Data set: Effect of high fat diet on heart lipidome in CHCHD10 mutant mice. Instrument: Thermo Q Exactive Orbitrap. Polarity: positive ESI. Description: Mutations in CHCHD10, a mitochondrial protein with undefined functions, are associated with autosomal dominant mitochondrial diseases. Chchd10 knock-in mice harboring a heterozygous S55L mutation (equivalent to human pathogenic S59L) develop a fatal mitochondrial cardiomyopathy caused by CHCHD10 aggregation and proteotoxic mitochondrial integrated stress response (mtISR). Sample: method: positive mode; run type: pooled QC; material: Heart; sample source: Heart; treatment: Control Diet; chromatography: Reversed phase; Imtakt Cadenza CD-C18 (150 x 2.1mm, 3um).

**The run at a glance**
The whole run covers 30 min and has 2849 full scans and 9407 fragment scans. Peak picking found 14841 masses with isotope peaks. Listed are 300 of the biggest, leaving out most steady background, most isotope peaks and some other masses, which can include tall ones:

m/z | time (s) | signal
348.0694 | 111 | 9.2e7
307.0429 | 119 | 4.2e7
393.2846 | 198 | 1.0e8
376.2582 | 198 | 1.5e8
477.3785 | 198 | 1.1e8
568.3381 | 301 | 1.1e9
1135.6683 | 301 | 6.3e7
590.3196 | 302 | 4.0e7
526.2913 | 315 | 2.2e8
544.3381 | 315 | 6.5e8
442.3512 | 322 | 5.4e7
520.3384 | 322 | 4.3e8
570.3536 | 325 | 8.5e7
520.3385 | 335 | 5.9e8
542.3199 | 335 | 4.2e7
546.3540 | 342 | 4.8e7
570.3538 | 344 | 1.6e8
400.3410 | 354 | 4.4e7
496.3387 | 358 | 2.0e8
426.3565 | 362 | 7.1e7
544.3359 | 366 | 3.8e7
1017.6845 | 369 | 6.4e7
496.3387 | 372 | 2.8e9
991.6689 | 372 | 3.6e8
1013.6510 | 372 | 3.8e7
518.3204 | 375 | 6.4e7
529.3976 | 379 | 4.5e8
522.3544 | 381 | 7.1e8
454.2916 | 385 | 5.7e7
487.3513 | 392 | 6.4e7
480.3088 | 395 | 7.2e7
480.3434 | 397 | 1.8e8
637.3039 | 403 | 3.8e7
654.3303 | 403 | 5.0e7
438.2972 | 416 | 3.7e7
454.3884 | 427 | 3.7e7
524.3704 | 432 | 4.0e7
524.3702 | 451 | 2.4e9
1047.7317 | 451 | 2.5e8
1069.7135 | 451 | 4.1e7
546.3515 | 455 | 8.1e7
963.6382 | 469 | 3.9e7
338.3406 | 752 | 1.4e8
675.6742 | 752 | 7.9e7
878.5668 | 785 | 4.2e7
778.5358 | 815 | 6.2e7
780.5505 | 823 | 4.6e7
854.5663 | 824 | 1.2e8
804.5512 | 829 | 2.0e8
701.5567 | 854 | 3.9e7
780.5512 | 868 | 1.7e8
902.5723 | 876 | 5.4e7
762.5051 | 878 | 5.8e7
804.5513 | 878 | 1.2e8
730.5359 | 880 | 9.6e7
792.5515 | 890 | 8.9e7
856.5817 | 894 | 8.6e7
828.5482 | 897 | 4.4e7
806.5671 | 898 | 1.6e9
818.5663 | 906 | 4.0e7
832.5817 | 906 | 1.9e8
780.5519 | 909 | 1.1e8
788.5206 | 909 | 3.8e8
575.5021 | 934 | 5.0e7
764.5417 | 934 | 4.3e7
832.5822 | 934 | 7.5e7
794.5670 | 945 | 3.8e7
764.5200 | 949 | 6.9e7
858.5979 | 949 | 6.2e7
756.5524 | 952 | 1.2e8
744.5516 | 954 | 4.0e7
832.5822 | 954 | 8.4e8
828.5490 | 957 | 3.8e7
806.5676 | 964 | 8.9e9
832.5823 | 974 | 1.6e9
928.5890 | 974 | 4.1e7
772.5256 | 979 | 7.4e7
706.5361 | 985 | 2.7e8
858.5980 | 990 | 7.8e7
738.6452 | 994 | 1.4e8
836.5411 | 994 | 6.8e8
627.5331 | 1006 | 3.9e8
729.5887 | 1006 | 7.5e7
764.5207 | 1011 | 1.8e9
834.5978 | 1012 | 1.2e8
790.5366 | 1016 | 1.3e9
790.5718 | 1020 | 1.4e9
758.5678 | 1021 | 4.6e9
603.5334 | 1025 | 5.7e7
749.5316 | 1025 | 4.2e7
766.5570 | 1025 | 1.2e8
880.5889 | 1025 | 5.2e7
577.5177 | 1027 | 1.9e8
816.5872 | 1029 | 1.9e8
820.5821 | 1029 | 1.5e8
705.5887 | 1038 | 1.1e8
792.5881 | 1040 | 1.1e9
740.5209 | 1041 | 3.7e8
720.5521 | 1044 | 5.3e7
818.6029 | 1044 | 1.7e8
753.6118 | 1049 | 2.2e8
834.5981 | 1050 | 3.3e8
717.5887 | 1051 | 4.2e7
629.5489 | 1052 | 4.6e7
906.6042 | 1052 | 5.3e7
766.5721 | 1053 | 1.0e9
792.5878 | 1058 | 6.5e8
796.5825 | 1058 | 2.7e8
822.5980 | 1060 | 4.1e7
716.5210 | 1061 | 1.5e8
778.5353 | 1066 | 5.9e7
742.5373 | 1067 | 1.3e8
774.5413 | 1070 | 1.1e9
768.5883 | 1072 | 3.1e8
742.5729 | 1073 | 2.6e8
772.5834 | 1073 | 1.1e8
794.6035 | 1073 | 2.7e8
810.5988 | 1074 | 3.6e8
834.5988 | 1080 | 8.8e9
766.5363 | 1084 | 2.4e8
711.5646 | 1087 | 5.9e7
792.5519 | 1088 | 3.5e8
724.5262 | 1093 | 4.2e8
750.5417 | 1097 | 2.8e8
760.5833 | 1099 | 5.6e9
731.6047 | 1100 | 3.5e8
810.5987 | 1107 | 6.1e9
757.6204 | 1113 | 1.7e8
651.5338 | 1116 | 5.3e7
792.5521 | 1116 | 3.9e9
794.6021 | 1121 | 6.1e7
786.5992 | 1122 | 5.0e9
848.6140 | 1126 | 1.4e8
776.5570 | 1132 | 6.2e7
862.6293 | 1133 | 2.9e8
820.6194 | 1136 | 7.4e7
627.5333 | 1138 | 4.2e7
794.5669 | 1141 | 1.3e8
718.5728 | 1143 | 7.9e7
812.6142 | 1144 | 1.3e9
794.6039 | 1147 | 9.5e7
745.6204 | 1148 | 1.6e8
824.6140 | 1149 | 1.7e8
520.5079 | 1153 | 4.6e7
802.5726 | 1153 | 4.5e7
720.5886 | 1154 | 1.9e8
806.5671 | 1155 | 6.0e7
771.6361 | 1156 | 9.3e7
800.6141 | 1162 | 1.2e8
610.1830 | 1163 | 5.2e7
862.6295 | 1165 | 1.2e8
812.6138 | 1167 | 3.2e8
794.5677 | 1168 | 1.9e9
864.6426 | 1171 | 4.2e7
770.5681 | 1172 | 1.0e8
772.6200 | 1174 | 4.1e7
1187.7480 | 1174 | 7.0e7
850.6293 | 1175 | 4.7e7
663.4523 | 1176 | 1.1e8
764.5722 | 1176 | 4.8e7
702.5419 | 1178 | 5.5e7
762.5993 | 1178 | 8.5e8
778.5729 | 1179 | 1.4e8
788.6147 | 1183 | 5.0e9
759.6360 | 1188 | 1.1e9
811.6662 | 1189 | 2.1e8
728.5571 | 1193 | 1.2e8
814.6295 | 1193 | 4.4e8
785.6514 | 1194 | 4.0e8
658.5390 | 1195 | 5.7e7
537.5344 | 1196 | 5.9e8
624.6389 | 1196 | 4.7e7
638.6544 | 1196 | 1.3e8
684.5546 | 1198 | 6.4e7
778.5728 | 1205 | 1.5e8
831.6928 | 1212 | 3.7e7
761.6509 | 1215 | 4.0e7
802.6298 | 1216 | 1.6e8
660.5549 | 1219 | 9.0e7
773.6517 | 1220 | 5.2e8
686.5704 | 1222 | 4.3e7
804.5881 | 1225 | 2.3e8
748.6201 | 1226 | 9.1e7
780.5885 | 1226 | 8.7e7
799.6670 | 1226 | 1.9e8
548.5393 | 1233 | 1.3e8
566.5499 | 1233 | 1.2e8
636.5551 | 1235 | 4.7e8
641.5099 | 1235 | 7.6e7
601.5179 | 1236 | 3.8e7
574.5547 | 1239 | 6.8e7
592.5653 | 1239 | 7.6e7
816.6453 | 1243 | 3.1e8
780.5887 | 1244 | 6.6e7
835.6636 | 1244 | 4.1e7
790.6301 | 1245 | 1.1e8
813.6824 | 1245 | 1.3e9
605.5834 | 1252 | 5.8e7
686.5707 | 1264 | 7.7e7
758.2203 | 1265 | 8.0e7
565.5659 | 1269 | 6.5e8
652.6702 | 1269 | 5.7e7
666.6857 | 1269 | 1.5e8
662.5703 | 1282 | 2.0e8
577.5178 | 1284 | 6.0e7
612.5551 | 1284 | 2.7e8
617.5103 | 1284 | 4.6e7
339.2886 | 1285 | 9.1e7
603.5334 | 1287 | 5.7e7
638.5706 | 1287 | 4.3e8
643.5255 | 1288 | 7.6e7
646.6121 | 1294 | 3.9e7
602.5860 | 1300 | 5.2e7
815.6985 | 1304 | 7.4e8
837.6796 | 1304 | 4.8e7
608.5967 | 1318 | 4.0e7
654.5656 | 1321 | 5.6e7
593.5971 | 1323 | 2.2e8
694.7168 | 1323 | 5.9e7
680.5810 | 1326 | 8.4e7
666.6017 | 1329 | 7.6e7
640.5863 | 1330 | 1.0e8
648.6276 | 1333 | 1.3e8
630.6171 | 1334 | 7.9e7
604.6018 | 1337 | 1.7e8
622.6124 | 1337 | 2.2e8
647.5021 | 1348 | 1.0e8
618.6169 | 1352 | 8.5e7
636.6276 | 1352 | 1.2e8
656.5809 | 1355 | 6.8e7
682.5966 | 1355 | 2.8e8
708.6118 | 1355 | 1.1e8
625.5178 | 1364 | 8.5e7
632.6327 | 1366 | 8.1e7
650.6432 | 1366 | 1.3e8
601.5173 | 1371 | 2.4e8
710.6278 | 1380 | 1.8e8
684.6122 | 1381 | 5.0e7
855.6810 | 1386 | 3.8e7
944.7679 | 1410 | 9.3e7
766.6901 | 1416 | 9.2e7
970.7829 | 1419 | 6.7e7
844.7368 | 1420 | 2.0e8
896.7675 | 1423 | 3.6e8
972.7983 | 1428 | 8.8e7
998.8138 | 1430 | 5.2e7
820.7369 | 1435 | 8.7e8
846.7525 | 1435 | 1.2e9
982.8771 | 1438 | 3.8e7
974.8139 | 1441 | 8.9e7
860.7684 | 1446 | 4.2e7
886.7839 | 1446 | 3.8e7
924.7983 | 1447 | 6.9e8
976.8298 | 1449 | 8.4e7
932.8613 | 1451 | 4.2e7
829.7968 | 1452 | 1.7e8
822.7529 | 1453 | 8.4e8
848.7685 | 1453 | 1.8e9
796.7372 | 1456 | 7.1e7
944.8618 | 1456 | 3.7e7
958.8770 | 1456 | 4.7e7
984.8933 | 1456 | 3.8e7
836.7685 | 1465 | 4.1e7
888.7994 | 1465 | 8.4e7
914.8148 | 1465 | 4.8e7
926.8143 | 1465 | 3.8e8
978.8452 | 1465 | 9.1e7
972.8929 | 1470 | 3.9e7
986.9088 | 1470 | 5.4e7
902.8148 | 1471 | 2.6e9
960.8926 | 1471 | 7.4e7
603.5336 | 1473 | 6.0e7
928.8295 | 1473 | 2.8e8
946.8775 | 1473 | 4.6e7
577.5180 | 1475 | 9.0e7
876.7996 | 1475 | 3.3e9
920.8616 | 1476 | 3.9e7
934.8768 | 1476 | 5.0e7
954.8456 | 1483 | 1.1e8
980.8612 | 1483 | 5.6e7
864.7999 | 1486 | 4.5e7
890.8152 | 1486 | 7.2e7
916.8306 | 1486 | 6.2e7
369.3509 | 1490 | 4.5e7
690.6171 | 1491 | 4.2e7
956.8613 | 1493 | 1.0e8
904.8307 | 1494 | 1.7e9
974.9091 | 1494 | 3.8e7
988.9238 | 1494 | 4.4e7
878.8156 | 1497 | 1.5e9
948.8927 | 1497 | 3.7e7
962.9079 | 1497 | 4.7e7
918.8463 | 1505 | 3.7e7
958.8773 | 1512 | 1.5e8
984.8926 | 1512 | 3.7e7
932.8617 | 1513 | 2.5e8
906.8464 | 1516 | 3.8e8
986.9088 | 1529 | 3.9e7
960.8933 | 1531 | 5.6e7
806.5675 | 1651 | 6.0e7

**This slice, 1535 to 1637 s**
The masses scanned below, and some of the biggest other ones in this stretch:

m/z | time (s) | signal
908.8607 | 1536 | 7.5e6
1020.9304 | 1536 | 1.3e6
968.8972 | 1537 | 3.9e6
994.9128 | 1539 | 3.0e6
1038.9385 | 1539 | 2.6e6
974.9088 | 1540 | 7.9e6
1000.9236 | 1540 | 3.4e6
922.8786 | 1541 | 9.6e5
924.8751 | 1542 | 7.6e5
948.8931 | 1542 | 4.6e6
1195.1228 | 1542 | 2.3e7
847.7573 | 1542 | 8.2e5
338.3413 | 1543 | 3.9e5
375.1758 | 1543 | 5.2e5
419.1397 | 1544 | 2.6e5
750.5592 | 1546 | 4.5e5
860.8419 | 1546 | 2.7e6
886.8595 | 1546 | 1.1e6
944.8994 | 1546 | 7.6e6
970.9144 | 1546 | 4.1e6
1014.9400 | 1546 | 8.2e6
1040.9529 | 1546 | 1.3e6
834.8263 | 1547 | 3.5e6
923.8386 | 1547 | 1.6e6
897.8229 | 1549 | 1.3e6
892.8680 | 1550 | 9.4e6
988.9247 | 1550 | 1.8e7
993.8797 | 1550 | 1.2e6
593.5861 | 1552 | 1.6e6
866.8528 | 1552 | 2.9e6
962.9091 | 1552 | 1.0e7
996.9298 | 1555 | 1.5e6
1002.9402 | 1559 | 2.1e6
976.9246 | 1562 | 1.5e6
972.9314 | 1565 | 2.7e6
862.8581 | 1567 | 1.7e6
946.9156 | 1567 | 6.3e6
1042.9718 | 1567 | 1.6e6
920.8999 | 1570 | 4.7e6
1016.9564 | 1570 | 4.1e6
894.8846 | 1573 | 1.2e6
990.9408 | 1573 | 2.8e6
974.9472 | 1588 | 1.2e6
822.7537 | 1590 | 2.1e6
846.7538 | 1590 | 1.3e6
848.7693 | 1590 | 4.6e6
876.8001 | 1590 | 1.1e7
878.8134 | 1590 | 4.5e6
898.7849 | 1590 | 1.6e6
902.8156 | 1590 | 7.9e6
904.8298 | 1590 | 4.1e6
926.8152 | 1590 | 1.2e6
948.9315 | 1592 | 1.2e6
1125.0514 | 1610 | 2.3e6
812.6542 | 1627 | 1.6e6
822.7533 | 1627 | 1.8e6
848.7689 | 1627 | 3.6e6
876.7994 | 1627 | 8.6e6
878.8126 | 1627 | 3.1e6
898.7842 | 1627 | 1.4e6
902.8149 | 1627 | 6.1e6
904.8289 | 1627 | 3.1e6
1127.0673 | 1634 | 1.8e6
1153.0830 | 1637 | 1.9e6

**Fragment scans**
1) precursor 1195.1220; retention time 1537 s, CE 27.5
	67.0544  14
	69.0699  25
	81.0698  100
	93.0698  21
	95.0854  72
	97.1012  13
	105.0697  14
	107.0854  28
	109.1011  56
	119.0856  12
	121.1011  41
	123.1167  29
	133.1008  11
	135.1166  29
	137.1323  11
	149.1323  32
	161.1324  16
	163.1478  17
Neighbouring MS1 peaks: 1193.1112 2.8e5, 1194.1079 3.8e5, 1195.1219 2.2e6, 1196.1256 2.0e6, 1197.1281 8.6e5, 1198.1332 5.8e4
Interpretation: By mass alone: 163.1478 C12H19+, 161.1324 C12H17+, 149.1323 C11H17+, 137.1323 C10H17+, 135.1166 C10H15+, 133.1008 C10H13+, 123.1167 C9H15+, 121.1011 C9H13+, 119.0856 C9H11+, 109.1011 C8H13+, 107.0854 C8H11+, 105.0697 C8H9+, 97.1012 C7H13+, 95.0854 C7H11+, 93.0698 C7H9+, 81.0698 C6H9+, 69.0699 C5H9+, 67.0544 C5H7+.

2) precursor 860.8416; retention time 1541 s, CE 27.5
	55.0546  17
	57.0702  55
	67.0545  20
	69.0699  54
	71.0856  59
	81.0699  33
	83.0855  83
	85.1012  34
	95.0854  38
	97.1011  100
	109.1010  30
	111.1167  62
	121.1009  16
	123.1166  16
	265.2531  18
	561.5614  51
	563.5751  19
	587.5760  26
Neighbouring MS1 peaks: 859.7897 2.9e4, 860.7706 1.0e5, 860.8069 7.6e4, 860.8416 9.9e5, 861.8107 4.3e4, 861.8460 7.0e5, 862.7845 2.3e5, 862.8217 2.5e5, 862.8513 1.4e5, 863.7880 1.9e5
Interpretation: By mass alone: 123.1166 C9H15+, 121.1009 C9H13+, 111.1167 C8H15+, 109.1010 C8H13+, 97.1011 C7H13+, 95.0854 C7H11+, 85.1012 C6H13+, 83.0855 C6H11+, 81.0699 C6H9+, 71.0856 C5H11+, 69.0699 C5H9+, 67.0545 C5H7+, 57.0702 C4H9+, 55.0546 C4H7+.

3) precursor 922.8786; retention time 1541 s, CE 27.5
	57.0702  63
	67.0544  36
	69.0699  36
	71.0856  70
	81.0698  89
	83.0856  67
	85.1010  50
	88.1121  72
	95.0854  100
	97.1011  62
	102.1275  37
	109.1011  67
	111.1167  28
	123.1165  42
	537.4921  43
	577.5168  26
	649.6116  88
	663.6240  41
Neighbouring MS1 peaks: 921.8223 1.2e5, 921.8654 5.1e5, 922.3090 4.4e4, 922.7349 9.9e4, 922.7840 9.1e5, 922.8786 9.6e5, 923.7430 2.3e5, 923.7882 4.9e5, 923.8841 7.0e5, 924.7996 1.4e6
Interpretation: Ion formula C58H116NO6+; adduct and structure open. (p = 0.94). Class: Glycerolipids.
Peak assignments: 57.0702 = C4H9+; 67.0544 = C5H7+; 69.0699 = C5H9+; 71.0856 = C5H11+; 81.0698 = C6H9+; 83.0856 = C6H11+; 85.1010 = C6H13+; 95.0854 = C7H11+; 97.1011 = C7H13+; 109.1011 = C8H13+; 111.1167 = C8H15+; 123.1165 = C9H15+; 649.6116 = C42H81O4+

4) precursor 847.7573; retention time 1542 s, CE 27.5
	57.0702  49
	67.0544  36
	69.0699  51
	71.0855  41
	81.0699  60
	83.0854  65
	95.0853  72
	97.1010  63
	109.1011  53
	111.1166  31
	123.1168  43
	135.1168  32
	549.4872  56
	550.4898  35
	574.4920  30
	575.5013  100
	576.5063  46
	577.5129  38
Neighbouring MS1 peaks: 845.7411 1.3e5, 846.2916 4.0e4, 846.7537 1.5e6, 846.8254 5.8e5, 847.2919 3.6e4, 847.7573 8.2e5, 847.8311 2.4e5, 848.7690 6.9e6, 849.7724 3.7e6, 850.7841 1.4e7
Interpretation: Ion formula probably C53H100NO6+.

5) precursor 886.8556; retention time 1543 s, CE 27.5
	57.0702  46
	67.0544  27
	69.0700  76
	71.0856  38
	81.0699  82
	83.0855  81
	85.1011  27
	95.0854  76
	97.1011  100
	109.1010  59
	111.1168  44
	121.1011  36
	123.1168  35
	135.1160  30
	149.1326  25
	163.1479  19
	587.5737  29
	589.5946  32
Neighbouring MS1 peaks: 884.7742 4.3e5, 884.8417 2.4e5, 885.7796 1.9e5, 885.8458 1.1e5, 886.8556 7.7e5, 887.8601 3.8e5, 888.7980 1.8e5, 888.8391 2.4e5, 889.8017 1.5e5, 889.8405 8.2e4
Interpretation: By mass alone: 163.1479 C12H19+, 149.1326 C11H17+, 123.1168 C9H15+, 121.1011 C9H13+, 111.1168 C8H15+, 109.1010 C8H13+, 97.1011 C7H13+, 95.0854 C7H11+, 85.1011 C6H13+, 83.0855 C6H11+, 81.0699 C6H9+, 71.0856 C5H11+, 69.0700 C5H9+, 67.0544 C5H7+, 57.0702 C4H9+.

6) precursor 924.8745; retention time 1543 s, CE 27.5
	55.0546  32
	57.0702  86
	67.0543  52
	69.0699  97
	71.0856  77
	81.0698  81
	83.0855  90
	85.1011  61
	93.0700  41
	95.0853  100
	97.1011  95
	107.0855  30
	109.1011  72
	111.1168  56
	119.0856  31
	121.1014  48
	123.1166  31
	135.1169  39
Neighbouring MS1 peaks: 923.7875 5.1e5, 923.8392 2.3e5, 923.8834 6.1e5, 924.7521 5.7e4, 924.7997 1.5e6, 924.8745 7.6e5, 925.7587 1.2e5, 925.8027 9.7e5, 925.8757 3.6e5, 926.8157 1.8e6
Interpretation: Ion formula probably C58H116NO6+. The spectrum may be mixed.

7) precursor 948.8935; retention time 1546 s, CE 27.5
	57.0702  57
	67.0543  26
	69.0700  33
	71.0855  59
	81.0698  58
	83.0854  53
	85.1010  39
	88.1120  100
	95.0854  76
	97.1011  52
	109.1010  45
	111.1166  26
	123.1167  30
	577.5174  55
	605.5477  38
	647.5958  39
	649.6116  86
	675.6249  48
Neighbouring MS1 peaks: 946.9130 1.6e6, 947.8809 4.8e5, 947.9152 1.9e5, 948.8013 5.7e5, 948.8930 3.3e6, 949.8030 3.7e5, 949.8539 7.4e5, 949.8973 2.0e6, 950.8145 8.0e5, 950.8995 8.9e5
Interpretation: Ion formula C60H118NO6+; adduct and structure open. (p = 0.99).
Peak assignments: 57.0702 = C4H9+; 67.0543 = C5H7+; 69.0700 = C5H9+; 71.0855 = C5H11+; 81.0698 = C6H9+; 83.0854 = C6H11+; 85.1010 = C6H13+; 95.0854 = C7H11+; 97.1011 = C7H13+; 109.1010 = C8H13+; 111.1166 = C8H15+; 123.1167 = C9H15+; 577.5174 = C37H69O4+; 605.5477 = C39H73O4+; 647.5958 = C42H79O4+; 649.6116 = C42H81O4+

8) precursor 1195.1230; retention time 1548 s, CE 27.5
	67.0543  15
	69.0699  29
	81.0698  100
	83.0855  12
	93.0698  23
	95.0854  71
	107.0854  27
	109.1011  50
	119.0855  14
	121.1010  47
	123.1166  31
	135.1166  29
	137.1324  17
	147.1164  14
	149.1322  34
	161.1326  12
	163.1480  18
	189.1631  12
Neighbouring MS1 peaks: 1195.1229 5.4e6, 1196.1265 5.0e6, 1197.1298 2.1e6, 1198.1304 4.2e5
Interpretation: Ion formula probably C85H144NO+. Another ion of the same compound would help confirm this. (p = 0.58).
Peak assignments: 67.0543 = C5H7+; 69.0699 = C5H9+; 81.0698 = C6H9+; 83.0855 = C6H11+; 93.0698 = C7H9+; 95.0854 = C7H11+; 107.0854 = C8H11+; 109.1011 = C8H13+; 119.0855 = C9H11+; 121.1010 = C9H13+; 123.1166 = C9H15+; 135.1166 = C10H15+; 137.1324 = C10H17+; 147.1164 = C11H15+; 149.1322 = C11H17+; 161.1326 = C12H17+; 163.1480 = C12H19+; 189.1631 = C14H21+

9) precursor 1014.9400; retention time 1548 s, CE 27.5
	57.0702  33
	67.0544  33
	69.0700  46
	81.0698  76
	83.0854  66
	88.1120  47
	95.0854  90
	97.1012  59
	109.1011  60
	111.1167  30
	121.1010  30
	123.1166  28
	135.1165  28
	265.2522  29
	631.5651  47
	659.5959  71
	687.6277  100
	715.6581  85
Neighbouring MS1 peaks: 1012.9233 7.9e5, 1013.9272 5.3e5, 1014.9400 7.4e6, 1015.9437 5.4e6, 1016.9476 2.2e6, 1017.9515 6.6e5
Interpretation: Ion formula C65H124NO6+; adduct and structure open. (p = 0.99).
Peak assignments: 57.0702 = C4H9+; 67.0544 = C5H7+; 69.0700 = C5H9+; 81.0698 = C6H9+; 83.0854 = C6H11+; 95.0854 = C7H11+; 97.1012 = C7H13+; 109.1011 = C8H13+; 111.1167 = C8H15+; 121.1010 = C9H13+; 123.1166 = C9H15+; 135.1165 = C10H15+; 265.2522 = C18H33O+; 631.5651 = C41H75O4+; 659.5959 = C43H79O4+; 687.6277 = C45H83O4+; 715.6581 = C47H87O4+

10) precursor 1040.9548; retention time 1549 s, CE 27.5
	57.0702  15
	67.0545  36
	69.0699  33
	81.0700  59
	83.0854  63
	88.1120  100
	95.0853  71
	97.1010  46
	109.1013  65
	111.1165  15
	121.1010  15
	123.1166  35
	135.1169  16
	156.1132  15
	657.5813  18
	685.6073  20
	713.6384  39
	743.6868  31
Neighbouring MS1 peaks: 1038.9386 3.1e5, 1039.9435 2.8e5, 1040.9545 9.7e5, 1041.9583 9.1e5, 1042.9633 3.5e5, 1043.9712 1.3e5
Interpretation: Ion formula C67H126NO6+; adduct and structure open. (p = 0.94).
Peak assignments: 57.0702 = C4H9+; 67.0545 = C5H7+; 69.0699 = C5H9+; 81.0700 = C6H9+; 83.0854 = C6H11+; 95.0853 = C7H11+; 97.1010 = C7H13+; 109.1013 = C8H13+; 111.1165 = C8H15+; 121.1010 = C9H13+; 123.1166 = C9H15+; 135.1169 = C10H15+; 657.5813 = C43H77O4+

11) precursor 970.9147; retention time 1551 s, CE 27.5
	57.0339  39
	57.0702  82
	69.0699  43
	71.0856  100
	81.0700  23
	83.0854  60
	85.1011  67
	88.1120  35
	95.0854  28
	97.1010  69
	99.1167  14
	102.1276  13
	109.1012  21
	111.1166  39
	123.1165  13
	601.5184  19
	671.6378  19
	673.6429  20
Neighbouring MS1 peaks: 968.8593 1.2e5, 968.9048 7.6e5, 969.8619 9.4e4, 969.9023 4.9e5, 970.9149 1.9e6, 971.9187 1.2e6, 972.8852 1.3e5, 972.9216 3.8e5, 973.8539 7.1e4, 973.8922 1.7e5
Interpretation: Ion formula probably C63H120NO5+. Another ion of the same compound would help confirm this. (p = 0.88).
Peak assignments: 57.0339 = C3H5O+; 57.0702 = C4H9+; 69.0699 = C5H9+; 71.0856 = C5H11+; 81.0700 = C6H9+; 83.0854 = C6H11+; 85.1011 = C6H13+; 88.1120 = C5H14N+; 95.0854 = C7H11+; 97.1010 = C7H13+; 99.1167 = C7H15+; 102.1276 = C6H16N+; 109.1012 = C8H13+; 111.1166 = C8H15+; 123.1165 = C9H15+; 601.5184 = C39H69O4+

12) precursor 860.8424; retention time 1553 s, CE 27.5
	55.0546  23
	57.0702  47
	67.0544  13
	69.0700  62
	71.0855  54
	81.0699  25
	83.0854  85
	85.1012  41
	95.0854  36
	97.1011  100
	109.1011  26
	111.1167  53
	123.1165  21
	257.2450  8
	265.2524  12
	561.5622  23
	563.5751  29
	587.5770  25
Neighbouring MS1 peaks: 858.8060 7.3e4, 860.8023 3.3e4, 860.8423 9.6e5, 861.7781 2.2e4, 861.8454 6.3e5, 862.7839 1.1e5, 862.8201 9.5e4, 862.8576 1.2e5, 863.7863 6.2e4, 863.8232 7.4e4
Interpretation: By mass alone: 123.1165 C9H15+, 111.1167 C8H15+, 109.1011 C8H13+, 97.1011 C7H13+, 95.0854 C7H11+, 85.1012 C6H13+, 83.0854 C6H11+, 81.0699 C6H9+, 71.0855 C5H11+, 69.0700 C5H9+, 67.0544 C5H7+, 57.0702 C4H9+, 55.0546 C4H7+.

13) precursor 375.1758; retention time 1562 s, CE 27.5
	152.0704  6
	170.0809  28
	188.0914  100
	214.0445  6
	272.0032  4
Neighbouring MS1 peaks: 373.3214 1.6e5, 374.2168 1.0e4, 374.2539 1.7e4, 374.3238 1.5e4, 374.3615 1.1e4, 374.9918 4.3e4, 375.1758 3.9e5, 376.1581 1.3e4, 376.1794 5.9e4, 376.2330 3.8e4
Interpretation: Ion formula C16H27N2O8+; adduct and structure open. (p = 0.97).
Peak assignments: 152.0704 = C8H10NO2+; 170.0809 = C8H12NO3+; 188.0914 = C8H14NO4+ (C8H13NO4 lost)

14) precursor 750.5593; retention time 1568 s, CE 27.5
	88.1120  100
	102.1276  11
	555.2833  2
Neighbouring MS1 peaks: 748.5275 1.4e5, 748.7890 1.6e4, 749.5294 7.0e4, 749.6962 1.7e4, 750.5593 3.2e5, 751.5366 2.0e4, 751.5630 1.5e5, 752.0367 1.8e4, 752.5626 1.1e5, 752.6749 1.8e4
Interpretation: By mass alone: 102.1276 C6H16N+, 88.1120 C5H14N+.

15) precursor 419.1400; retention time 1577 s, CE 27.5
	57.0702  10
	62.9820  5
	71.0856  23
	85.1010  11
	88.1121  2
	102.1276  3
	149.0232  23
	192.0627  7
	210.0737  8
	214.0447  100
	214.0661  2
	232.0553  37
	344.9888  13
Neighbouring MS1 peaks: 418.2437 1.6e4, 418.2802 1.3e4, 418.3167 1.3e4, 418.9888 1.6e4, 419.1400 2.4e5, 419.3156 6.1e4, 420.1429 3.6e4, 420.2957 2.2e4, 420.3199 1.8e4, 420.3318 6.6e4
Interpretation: By mass alone: 85.1010 C6H13+, 71.0856 C5H11+, 57.0702 C4H9+.

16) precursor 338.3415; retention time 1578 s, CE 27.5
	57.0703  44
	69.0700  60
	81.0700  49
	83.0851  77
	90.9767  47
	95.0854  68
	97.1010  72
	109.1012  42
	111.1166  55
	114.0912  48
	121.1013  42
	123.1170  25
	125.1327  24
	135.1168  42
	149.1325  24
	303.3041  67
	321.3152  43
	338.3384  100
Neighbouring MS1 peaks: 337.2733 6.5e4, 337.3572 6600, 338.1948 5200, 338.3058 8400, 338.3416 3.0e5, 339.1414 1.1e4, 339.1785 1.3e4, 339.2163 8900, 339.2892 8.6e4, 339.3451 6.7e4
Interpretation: [M+H]+ of C22H43NO. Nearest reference: FA 22:1 amide; the fit is partial.
Peak assignments: 57.0703 = C4H9+; 69.0700 = C5H9+; 81.0700 = C6H9+; 83.0851 = C6H11+; 95.0854 = C7H11+; 97.1010 = C7H13+; 109.1012 = C8H13+; 111.1166 = C8H15+; 114.0912 = C6H12NO+; 121.1013 = C9H13+; 123.1170 = C9H15+; 125.1327 = C9H17+; 135.1168 = C10H15+; 149.1325 = C11H17+; 303.3041 = C22H39+ (H2O + NH3 lost); 321.3152 = C22H41O+ (NH3 lost); 338.3384 = precursor

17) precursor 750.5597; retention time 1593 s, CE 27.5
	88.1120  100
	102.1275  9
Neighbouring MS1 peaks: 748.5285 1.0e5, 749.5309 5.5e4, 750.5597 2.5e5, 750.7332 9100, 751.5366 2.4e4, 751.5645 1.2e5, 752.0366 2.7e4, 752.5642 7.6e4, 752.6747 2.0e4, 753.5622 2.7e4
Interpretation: By mass alone: 102.1275 C6H16N+, 88.1120 C5H14N+.

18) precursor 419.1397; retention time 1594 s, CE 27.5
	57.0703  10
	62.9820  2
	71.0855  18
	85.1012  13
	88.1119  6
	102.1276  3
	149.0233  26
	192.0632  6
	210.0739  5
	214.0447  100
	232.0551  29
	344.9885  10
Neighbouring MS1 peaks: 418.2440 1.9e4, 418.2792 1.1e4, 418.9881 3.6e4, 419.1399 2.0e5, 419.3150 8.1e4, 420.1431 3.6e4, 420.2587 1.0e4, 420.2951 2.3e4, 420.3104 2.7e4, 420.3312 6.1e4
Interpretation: Ion formula probably C16H21F6N2O4+. This spectrum alone may not be enough to confirm it. (p = 0.57).
Peak assignments: 57.0703 = C4H9+; 71.0855 = C5H11+; 85.1012 = C6H13+; 88.1119 = C5H14N+; 192.0632 = C8H9F3NO+; 210.0739 = C8H11F3NO2+; 232.0551 = C8H8F6N+ (C8H13NO4 lost)

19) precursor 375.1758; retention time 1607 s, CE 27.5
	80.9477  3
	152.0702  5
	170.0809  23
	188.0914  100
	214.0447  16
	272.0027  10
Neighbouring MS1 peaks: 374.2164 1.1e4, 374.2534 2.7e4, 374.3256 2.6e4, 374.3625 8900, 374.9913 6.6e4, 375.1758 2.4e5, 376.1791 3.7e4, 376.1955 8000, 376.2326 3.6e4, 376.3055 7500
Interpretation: Ion formula C16H27N2O8+; adduct and structure open. (p = 0.97).
Peak assignments: 152.0702 = C8H10NO2+; 170.0809 = C8H12NO3+; 188.0914 = C8H14NO4+ (C8H13NO4 lost)

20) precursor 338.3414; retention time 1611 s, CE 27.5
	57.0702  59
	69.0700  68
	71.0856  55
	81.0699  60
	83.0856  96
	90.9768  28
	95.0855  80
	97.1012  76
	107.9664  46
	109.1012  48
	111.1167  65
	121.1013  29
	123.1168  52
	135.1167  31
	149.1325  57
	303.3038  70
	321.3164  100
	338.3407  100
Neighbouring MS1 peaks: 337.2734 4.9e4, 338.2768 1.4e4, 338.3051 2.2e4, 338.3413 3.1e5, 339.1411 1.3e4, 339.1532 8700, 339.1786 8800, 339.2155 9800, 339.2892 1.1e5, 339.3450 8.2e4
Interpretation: Ion formula C22H44NO+; adduct and structure open. (p = 1.00).
Peak assignments: 57.0702 = C4H9+; 69.0700 = C5H9+; 71.0856 = C5H11+; 81.0699 = C6H9+; 83.0856 = C6H11+; 95.0855 = C7H11+; 97.1012 = C7H13+; 109.1012 = C8H13+; 111.1167 = C8H15+; 121.1013 = C9H13+; 123.1168 = C9H15+; 135.1167 = C10H15+; 149.1325 = C11H17+; 303.3038 = C22H39+ (H2O + NH3 lost); 338.3407 = precursor

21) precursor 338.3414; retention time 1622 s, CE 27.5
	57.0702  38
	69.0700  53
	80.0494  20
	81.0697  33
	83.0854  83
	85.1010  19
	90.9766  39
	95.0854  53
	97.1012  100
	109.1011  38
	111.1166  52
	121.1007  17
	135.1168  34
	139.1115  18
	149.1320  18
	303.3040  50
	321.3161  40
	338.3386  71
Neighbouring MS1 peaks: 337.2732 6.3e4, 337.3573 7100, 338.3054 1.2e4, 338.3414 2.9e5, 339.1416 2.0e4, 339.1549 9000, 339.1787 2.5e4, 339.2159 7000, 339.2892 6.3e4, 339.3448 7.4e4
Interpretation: Level 3: C22H43NO | [M+H]+ | FA 22:1 amide or isomer.
Peak assignments: 57.0702 = C4H9+; 69.0700 = C5H9+; 81.0697 = C6H9+; 83.0854 = C6H11+; 85.1010 = C6H13+; 95.0854 = C7H11+; 97.1012 = C7H13+; 109.1011 = C8H13+; 111.1166 = C8H15+; 121.1007 = C9H13+; 135.1168 = C10H15+; 139.1115 = C9H15O+ (C13H29N lost); 149.1320 = C11H17+; 303.3040 = C22H39+ (H2O + NH3 lost); 338.3386 = precursor

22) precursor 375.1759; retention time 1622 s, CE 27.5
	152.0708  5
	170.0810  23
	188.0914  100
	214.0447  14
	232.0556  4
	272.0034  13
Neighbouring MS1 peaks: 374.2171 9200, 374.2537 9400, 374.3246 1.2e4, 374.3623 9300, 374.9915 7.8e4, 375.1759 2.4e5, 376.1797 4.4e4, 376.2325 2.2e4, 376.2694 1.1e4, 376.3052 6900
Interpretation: Ion formula C16H27N2O8+; adduct and structure open. (p = 0.97).
Peak assignments: 152.0708 = C8H10NO2+; 170.0810 = C8H12NO3+; 188.0914 = C8H14NO4+ (C8H13NO4 lost)

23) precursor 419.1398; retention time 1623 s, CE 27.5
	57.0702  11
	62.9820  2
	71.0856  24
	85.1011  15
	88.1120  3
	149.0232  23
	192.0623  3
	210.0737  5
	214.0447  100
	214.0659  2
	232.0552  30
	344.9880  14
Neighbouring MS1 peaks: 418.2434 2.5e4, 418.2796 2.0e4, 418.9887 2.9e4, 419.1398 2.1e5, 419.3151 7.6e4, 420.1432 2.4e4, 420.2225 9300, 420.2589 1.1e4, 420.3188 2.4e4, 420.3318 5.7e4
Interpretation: Ion formula probably C16H21F6N2O4+. This spectrum alone may not be enough to confirm it. (p = 0.52).
Peak assignments: 57.0702 = C4H9+; 71.0856 = C5H11+; 85.1011 = C6H13+; 149.0232 = C8H5O3+; 210.0737 = C8H11F3NO2+; 232.0552 = C8H8F6N+ (C8H13NO4 lost)

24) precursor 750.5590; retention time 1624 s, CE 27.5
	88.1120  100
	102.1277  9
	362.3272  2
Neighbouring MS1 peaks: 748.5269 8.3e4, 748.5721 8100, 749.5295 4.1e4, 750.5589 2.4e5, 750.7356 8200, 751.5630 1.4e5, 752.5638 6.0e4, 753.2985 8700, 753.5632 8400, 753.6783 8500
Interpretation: By mass alone: 102.1277 C6H16N+, 88.1120 C5H14N+.

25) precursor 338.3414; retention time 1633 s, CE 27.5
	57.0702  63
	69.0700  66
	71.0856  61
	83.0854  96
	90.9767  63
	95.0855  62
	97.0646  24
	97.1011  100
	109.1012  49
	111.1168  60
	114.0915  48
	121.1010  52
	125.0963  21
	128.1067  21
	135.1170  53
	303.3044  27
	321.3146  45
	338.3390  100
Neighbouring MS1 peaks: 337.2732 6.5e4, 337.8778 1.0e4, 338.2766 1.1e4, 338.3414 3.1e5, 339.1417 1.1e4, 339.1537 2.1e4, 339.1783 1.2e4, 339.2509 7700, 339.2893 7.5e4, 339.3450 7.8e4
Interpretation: Lipid FA 22:1 amide (C22H43NO, [M+H]+), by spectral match. Double-bond position and branching are not determined.
Peak assignments: 57.0702 = C4H9+; 69.0700 = C5H9+; 71.0856 = C5H11+; 83.0854 = C6H11+; 95.0855 = C7H11+; 97.0646 = C6H9O+; 97.1011 = C7H13+; 109.1012 = C8H13+; 111.1168 = C8H15+; 114.0915 = C6H12NO+; 121.1010 = C9H13+; 125.0963 = C8H13O+; 128.1067 = C7H14NO+; 135.1170 = C10H15+; 303.3044 = C22H39+ (H2O + NH3 lost); 321.3146 = C22H41O+ (NH3 lost); 338.3390 = precursor

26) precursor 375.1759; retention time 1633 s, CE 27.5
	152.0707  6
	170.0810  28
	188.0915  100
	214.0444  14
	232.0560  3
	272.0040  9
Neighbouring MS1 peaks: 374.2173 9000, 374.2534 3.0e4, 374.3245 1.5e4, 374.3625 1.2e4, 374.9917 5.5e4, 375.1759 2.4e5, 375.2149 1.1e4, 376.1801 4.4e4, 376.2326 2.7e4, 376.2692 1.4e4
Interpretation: Ion formula C16H27N2O8+; adduct and structure open. (p = 0.97).
Peak assignments: 152.0707 = C8H10NO2+; 170.0810 = C8H12NO3+; 188.0915 = C8H14NO4+ (C8H13NO4 lost)

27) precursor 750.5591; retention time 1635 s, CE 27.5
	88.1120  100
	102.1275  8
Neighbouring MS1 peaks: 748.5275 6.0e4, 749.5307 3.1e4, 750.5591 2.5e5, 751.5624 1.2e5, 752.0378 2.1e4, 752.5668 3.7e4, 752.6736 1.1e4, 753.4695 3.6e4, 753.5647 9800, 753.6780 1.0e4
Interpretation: By mass alone: 102.1275 C6H16N+, 88.1120 C5H14N+.

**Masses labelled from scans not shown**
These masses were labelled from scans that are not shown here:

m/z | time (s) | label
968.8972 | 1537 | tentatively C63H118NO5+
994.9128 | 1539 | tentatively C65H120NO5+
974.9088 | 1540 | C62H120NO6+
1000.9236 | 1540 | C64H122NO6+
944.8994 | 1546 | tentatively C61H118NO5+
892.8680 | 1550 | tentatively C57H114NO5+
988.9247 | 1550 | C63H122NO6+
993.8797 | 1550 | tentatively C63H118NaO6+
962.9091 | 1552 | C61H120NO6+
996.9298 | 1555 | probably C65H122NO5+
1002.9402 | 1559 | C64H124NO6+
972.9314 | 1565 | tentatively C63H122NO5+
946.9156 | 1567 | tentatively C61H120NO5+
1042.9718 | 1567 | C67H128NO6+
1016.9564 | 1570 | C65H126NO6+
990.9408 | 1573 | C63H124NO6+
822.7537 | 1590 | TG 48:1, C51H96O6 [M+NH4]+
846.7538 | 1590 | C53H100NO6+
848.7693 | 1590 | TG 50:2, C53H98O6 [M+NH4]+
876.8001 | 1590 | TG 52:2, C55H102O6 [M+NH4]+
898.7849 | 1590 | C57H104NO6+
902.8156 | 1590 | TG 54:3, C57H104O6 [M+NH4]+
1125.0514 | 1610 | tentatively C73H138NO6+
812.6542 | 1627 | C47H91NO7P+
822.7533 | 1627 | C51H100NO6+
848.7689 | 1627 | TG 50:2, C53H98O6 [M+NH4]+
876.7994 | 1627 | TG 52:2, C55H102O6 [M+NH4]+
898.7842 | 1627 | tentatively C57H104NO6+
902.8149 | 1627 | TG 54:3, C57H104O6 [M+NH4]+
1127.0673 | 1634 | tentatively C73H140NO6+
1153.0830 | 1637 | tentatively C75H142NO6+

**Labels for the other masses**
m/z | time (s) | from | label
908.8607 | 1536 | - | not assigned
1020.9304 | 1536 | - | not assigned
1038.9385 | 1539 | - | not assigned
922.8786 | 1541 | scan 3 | C58H116NO6+
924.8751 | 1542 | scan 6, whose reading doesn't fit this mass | not assigned
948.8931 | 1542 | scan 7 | C60H118NO6+
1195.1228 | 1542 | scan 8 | tentatively C85H144NO+
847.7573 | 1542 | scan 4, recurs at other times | perhaps an isotope peak of C53H100NO6+ (perhaps background, or a peak's tail)
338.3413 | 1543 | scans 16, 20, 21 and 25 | putatively FA 22:1 amide, C22H43NO [M+H]+, usually a lab contaminant
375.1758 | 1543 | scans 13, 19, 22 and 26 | C16H27N2O8+
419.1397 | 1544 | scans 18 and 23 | tentatively C16H21F6N2O4+
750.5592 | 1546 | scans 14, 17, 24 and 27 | not assigned
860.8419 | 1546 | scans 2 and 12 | not assigned
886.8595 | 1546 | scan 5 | not assigned
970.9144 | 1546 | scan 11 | tentatively C63H120NO5+
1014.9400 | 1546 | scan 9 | C65H124NO6+
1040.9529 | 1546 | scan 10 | C67H126NO6+
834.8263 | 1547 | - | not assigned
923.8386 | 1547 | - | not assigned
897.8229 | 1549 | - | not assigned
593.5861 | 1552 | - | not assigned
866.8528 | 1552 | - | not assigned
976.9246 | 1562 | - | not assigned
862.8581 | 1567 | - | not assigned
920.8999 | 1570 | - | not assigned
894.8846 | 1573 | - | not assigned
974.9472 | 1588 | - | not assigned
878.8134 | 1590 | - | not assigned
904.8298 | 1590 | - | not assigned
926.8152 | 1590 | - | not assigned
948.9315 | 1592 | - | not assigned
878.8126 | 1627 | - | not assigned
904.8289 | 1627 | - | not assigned